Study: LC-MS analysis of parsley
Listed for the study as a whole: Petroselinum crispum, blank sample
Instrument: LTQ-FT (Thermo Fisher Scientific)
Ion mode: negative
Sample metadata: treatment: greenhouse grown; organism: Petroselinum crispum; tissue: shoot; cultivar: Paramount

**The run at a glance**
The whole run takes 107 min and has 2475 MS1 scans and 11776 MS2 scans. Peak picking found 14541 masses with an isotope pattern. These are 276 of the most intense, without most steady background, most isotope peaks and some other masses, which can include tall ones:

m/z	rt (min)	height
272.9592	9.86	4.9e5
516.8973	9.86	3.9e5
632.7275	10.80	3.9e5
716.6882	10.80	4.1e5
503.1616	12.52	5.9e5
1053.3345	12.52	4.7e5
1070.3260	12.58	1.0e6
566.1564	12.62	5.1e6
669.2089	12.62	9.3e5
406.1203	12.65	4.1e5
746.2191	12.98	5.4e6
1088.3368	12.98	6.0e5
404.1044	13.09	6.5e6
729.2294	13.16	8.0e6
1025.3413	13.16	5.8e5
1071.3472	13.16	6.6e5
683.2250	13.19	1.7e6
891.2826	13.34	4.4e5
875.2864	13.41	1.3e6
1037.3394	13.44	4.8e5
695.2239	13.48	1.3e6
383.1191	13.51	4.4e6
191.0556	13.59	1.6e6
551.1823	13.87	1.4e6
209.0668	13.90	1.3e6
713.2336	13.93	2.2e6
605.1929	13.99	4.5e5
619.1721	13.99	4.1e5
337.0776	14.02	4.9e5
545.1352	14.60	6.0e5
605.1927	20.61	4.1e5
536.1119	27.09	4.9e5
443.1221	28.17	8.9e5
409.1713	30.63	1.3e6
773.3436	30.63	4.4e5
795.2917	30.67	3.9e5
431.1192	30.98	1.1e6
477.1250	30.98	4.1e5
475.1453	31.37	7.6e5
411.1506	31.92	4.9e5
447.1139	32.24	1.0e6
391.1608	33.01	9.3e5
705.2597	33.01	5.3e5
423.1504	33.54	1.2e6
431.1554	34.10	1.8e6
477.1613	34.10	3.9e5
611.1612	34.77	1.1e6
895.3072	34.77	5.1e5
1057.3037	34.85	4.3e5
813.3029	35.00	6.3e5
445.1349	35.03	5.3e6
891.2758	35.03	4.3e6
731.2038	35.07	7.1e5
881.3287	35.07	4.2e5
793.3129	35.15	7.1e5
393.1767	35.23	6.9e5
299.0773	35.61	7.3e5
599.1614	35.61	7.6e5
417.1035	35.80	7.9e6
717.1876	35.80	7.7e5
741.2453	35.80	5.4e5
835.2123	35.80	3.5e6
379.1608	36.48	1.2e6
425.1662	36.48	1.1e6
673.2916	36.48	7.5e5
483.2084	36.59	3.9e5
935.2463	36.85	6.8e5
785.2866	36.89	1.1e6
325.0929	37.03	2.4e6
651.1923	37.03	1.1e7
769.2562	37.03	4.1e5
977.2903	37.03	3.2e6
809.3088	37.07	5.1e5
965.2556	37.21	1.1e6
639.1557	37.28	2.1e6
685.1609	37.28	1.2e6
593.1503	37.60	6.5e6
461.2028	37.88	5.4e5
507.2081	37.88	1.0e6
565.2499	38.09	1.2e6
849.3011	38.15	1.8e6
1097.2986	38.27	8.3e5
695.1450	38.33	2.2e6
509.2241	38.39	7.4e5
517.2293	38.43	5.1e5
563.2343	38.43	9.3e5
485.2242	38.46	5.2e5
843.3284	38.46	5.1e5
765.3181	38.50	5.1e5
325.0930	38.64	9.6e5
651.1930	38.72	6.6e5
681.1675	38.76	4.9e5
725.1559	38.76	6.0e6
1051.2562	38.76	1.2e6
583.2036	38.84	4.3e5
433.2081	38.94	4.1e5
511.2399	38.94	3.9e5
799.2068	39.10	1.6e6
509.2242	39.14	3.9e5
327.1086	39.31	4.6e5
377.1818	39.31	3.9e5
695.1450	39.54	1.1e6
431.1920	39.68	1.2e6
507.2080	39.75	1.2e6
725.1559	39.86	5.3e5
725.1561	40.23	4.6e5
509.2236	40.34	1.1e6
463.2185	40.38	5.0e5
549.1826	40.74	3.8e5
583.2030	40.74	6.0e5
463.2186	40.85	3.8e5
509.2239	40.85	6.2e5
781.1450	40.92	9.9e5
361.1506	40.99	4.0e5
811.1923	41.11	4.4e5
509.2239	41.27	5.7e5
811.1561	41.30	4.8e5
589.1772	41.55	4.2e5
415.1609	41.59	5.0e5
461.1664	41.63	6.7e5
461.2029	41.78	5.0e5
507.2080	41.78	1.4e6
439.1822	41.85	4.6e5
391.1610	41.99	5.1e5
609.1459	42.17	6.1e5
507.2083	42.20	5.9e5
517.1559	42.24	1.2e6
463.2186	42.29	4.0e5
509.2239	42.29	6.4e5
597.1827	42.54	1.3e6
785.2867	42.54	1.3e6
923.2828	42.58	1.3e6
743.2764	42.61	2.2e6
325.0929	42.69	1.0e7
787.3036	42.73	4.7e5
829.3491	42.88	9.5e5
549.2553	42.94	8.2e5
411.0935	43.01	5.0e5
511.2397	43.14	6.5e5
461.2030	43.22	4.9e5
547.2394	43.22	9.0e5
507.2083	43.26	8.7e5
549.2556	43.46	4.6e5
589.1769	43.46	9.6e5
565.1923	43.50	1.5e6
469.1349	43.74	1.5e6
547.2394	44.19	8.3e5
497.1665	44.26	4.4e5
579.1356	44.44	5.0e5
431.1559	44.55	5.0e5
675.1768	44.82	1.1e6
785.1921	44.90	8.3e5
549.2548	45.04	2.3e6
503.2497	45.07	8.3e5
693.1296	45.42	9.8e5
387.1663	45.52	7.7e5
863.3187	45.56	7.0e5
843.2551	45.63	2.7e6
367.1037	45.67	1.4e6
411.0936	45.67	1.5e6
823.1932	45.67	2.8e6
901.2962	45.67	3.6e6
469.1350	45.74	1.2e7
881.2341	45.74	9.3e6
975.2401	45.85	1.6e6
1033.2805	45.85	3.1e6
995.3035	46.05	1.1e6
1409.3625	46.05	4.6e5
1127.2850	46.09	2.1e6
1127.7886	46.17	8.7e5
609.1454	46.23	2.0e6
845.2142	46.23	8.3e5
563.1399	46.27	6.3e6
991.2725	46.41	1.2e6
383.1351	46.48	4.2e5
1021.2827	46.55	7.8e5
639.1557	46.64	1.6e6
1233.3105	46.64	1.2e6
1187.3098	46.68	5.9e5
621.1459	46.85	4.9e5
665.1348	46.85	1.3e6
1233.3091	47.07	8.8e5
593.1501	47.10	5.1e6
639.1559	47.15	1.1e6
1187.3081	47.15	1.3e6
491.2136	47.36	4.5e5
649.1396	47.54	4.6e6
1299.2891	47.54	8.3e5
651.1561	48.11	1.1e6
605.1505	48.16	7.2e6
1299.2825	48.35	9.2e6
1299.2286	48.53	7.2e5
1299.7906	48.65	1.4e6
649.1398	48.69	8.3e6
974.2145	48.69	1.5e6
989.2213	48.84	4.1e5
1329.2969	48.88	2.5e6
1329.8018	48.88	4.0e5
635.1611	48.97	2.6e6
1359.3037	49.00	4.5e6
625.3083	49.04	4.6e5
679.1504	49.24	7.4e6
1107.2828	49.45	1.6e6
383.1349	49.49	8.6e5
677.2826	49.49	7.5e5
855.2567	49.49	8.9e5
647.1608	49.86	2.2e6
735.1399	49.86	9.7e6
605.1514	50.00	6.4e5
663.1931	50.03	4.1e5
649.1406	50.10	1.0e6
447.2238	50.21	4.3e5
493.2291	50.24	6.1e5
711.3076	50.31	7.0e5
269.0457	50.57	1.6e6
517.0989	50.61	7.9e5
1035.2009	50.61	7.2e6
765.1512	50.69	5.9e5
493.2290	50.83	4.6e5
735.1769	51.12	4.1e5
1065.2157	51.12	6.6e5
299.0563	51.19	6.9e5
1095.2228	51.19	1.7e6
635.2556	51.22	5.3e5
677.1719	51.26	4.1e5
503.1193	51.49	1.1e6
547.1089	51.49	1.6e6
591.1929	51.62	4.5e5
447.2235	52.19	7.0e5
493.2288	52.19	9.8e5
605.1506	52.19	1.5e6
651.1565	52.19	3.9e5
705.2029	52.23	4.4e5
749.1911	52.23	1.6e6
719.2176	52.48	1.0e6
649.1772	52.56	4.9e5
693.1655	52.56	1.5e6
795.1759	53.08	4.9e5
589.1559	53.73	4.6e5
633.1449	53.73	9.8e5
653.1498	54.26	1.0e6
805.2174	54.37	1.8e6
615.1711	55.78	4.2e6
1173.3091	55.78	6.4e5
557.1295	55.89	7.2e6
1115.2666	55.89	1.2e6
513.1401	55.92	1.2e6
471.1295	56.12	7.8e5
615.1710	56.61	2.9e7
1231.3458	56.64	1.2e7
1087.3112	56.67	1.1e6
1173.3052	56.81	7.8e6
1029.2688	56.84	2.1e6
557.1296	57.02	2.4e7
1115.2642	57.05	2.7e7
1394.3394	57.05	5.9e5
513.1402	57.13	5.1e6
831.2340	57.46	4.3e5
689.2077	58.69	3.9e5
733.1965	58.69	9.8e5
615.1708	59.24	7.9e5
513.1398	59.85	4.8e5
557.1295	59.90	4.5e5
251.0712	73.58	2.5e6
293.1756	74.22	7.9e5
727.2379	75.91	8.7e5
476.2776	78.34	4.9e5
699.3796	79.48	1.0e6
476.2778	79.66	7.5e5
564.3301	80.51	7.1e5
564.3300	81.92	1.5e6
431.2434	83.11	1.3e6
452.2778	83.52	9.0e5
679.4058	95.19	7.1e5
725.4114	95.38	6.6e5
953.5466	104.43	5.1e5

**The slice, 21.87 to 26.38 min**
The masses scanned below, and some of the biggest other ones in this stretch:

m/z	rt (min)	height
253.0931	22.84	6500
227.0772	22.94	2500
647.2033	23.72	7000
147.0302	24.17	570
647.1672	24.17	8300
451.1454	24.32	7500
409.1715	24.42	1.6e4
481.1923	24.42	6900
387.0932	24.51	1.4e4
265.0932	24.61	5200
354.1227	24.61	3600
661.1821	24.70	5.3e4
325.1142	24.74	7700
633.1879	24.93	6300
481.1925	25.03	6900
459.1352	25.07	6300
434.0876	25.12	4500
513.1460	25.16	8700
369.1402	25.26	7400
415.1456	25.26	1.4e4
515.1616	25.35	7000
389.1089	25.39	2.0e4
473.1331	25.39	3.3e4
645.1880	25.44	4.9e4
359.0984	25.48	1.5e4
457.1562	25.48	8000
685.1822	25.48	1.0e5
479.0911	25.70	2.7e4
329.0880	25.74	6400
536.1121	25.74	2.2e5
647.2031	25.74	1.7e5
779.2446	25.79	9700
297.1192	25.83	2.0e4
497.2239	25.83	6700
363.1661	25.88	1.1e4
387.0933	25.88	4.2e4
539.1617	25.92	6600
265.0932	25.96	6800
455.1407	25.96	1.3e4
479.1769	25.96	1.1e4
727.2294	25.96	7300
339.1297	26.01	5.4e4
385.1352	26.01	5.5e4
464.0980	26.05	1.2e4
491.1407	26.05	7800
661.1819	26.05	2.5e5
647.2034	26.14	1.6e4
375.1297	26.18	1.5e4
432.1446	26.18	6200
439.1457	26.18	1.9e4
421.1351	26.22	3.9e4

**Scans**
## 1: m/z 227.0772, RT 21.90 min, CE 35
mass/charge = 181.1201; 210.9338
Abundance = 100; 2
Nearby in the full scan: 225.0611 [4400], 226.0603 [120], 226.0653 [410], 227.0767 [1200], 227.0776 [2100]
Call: Tentative composition C7H15O8-. A better scan would help confirm this. Some main peaks are unassigned, so the spectrum may be mixed.

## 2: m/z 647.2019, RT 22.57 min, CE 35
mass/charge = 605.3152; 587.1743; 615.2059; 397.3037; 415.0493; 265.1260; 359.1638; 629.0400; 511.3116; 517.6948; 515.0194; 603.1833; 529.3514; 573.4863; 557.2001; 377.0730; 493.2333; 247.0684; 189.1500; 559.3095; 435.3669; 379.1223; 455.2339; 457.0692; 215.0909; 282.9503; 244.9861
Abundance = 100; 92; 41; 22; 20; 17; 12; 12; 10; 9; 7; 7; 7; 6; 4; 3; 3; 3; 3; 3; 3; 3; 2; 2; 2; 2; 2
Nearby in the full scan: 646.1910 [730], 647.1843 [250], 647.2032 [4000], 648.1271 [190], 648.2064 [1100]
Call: Tentative composition C24H39O20-. A better scan would help confirm this. Some main peaks are unassigned, so the spectrum may be mixed.

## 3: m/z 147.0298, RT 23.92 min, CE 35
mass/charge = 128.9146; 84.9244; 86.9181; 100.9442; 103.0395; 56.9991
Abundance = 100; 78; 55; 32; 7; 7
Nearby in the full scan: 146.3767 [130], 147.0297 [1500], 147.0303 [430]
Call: Tentative composition C5H7O5-. Some main peaks are unassigned, so the spectrum may be mixed.

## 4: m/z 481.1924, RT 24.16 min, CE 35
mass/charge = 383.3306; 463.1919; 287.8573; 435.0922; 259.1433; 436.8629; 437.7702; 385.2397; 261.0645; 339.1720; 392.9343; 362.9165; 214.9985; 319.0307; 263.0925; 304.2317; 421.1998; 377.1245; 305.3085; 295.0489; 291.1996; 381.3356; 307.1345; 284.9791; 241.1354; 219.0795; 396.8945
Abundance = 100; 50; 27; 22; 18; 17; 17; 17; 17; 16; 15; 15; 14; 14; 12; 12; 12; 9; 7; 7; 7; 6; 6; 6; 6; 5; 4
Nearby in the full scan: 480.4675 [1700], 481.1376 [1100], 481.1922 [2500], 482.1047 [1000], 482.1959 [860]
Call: Tentative composition C20H33O13-. A better scan would help confirm this. Some main peaks are unassigned, so the spectrum may be mixed. The spectrum may be mixed.

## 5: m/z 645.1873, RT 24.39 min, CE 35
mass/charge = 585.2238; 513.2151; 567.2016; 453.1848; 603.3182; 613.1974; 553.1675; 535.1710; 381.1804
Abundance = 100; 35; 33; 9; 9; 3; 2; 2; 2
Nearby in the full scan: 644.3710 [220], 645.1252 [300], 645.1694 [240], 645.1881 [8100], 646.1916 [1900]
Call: C32H32F3N2O7S- fits the precursor's mass; [M-H]- of C32H33F3N2O7S. Structure not assigned.
Fragment ions: 567.2016 = C32H30F3O6-; 585.2238 = C31H32F3N2O6-

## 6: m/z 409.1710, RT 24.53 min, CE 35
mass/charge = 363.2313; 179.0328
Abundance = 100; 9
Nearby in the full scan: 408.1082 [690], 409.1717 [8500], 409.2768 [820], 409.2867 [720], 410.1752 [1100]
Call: Tentative composition C17H29O11-. A better scan would help confirm this. Some main peaks are unassigned, so the spectrum may be mixed.

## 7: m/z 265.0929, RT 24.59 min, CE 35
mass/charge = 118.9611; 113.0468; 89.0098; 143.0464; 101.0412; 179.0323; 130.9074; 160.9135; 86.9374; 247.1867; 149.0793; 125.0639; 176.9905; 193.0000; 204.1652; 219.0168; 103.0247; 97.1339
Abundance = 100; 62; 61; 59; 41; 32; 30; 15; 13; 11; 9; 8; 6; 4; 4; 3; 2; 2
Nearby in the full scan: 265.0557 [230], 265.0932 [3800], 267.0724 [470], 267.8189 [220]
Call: Tentative composition C10H17O8-. A better scan would help confirm this. Some main peaks are unassigned, so the spectrum may be mixed.

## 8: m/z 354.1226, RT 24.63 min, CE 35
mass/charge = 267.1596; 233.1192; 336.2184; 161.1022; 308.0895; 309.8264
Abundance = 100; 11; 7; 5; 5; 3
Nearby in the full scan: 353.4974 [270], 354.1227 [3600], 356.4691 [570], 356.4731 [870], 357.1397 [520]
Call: Ranked ion formulas (unconfirmed): C16H21ClN3O4-, score 0.27.

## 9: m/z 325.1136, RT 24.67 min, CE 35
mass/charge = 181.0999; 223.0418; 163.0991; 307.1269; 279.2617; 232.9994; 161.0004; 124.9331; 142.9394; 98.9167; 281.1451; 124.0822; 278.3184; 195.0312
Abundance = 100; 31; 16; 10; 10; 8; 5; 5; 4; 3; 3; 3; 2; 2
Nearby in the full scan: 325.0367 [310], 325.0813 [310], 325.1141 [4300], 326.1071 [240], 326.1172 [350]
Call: Tentative composition C12H21O10-. A better scan would help confirm this. Some main peaks are unassigned, so the spectrum may be mixed.

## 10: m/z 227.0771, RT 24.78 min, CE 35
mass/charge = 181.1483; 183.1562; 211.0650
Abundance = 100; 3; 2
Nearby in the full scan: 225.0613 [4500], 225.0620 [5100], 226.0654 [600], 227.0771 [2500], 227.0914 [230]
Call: Tentative composition C7H15O8-. This ion alone may not settle the call. Some main peaks are unassigned, so the spectrum may be mixed.

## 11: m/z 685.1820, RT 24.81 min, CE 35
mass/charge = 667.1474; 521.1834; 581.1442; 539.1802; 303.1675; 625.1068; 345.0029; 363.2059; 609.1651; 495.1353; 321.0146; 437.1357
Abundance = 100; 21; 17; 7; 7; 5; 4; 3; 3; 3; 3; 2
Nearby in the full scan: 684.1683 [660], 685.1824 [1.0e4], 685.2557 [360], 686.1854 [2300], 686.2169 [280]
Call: Ranked ion formulas (unconfirmed): C20H38N4O20P-, score 0.49.

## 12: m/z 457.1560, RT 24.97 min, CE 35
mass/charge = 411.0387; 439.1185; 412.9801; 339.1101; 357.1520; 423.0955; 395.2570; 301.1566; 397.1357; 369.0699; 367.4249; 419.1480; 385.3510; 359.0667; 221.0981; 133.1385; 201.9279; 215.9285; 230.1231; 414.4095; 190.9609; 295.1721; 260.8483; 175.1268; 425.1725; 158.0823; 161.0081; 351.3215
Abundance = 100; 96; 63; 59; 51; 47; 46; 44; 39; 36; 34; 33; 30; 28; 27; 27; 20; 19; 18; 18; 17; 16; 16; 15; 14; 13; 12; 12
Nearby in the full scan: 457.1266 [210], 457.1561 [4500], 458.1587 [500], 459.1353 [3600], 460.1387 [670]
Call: Tentative composition C17H29O14-. Some main peaks are unassigned, so the spectrum may be mixed.

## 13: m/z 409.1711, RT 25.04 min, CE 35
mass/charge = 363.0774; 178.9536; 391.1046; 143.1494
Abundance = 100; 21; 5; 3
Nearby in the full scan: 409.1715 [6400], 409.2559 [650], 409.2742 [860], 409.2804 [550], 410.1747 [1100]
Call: Composition C17H29O11-; not identified further. A better scan would help confirm this. Some main peaks are unassigned, so the spectrum may be mixed.

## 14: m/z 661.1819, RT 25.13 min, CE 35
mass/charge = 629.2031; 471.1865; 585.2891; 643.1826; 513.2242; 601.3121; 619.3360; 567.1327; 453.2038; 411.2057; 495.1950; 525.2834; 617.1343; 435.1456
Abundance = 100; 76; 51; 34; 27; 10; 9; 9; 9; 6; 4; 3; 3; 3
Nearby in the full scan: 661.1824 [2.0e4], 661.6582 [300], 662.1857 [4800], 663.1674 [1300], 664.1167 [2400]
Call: Tentative composition C22H36F3O19-. This ion alone may not settle the call. Some main peaks are unassigned, so the spectrum may be mixed.

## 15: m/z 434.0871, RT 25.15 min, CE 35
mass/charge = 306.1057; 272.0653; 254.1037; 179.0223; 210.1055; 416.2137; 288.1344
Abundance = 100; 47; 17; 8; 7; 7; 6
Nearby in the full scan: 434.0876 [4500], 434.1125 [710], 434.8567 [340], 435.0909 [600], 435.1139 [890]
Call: Ranked ion formulas (unconfirmed): C15H20N3O10S-, score 0.36.

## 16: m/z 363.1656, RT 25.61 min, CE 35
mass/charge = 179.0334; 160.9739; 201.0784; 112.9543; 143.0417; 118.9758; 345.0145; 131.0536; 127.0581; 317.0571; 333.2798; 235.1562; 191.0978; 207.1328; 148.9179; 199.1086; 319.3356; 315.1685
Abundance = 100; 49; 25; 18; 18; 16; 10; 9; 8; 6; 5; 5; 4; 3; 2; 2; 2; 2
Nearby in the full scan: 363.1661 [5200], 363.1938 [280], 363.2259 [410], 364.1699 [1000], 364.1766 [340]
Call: Tentative composition C16H27O9-. This ion alone may not settle the call.

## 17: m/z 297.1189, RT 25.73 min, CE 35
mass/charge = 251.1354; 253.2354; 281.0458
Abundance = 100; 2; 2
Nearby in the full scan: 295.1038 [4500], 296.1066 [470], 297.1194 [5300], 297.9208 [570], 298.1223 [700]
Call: Tentative composition C11H21O9-. A better scan would help confirm this. Some main peaks are unassigned, so the spectrum may be mixed.

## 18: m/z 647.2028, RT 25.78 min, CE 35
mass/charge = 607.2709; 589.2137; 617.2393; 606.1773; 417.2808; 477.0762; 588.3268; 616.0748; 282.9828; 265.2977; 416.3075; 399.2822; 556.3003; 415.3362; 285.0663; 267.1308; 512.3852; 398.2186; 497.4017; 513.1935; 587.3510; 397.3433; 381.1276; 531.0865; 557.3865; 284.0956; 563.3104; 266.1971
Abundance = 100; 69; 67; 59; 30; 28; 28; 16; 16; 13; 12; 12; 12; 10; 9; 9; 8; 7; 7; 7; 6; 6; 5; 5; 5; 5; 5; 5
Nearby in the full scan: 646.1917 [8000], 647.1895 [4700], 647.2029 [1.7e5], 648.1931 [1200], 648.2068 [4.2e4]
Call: Tentative composition C24H39O20-. A better scan would help confirm this. Some main peaks are unassigned, so the spectrum may be mixed.

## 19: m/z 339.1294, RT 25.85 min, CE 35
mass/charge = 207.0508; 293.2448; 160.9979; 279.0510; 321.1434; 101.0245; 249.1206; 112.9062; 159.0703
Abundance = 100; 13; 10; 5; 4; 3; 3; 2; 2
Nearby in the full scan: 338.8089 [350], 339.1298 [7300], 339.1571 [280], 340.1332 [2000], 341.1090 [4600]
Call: Tentative composition C13H23O10-. This ion alone may not settle the call. (p = 0.81).
Fragment ions: 207.0508 = C7H11O7-

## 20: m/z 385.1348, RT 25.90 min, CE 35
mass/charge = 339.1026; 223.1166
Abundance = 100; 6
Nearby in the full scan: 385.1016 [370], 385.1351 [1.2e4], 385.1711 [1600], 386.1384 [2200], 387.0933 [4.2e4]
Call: Tentative composition C14H25O12-. A better scan would help confirm this. Some main peaks are unassigned, so the spectrum may be mixed.

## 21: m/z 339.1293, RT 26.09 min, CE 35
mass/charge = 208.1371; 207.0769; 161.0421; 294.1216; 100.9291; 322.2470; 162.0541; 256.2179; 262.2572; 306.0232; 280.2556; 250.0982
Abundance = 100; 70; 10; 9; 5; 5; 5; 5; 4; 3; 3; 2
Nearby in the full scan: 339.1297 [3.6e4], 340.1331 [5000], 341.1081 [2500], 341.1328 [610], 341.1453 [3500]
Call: Tentative composition C13H23O10-. This ion alone may not settle the call. Some main peaks are unassigned, so the spectrum may be mixed.

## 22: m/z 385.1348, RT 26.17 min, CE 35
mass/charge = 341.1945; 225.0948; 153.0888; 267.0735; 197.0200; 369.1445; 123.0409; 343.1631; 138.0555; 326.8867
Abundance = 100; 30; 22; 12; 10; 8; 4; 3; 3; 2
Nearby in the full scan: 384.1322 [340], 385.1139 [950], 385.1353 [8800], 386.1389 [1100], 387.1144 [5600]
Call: Tentative composition C14H25O12-. A better scan would help confirm this. Some main peaks are unassigned, so the spectrum may be mixed.

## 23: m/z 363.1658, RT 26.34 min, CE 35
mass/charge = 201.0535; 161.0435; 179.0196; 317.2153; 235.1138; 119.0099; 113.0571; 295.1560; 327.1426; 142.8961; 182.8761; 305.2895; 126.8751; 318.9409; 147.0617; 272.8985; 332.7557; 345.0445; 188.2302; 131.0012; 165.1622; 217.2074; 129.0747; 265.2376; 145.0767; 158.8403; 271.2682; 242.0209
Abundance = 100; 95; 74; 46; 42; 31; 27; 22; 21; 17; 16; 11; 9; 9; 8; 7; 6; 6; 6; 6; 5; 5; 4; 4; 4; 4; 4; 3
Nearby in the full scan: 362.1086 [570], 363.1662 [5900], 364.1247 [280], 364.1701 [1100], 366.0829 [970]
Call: Tentative composition C16H27O9-. This ion alone may not settle the call. Some main peaks are unassigned, so the spectrum may be mixed.

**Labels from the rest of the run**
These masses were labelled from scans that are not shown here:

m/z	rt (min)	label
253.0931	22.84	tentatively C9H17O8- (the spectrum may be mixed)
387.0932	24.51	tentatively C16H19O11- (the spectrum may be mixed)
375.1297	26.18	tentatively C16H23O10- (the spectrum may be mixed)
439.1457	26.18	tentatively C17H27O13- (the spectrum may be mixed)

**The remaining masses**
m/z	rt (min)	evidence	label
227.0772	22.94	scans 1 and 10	tentatively C7H15O8- (the spectrum may be mixed)
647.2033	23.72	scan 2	tentatively C24H39O20- (the spectrum may be mixed)
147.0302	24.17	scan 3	tentatively C5H7O5- (the spectrum may be mixed)
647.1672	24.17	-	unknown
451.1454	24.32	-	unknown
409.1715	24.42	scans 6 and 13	tentatively C17H29O11- (the spectrum may be mixed)
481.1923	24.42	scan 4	tentatively C20H33O13- (the spectrum may be mixed)
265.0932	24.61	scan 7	tentatively C10H17O8- (the spectrum may be mixed)
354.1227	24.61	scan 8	unknown
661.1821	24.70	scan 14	tentatively C22H36F3O19- (the spectrum may be mixed)
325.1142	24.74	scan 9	tentatively C12H21O10- (the spectrum may be mixed)
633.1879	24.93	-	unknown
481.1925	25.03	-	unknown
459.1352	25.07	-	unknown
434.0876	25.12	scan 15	unknown
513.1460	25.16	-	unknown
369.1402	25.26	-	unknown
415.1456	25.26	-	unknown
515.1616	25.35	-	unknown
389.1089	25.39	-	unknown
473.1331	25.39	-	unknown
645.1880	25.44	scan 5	probably C32H33F3N2O7S [M-H]-
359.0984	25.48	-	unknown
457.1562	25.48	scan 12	tentatively C17H29O14- (the spectrum may be mixed)
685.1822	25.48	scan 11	unknown
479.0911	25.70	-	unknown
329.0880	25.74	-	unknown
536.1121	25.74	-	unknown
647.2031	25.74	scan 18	tentatively C24H39O20- (the spectrum may be mixed)
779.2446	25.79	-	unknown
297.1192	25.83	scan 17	tentatively C11H21O9- (the spectrum may be mixed)
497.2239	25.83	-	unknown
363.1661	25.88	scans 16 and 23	tentatively C16H27O9-
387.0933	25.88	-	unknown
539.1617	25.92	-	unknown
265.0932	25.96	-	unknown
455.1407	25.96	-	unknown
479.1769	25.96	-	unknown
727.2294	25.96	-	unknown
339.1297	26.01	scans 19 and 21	tentatively C13H23O10-
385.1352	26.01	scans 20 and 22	tentatively C14H25O12- (the spectrum may be mixed)
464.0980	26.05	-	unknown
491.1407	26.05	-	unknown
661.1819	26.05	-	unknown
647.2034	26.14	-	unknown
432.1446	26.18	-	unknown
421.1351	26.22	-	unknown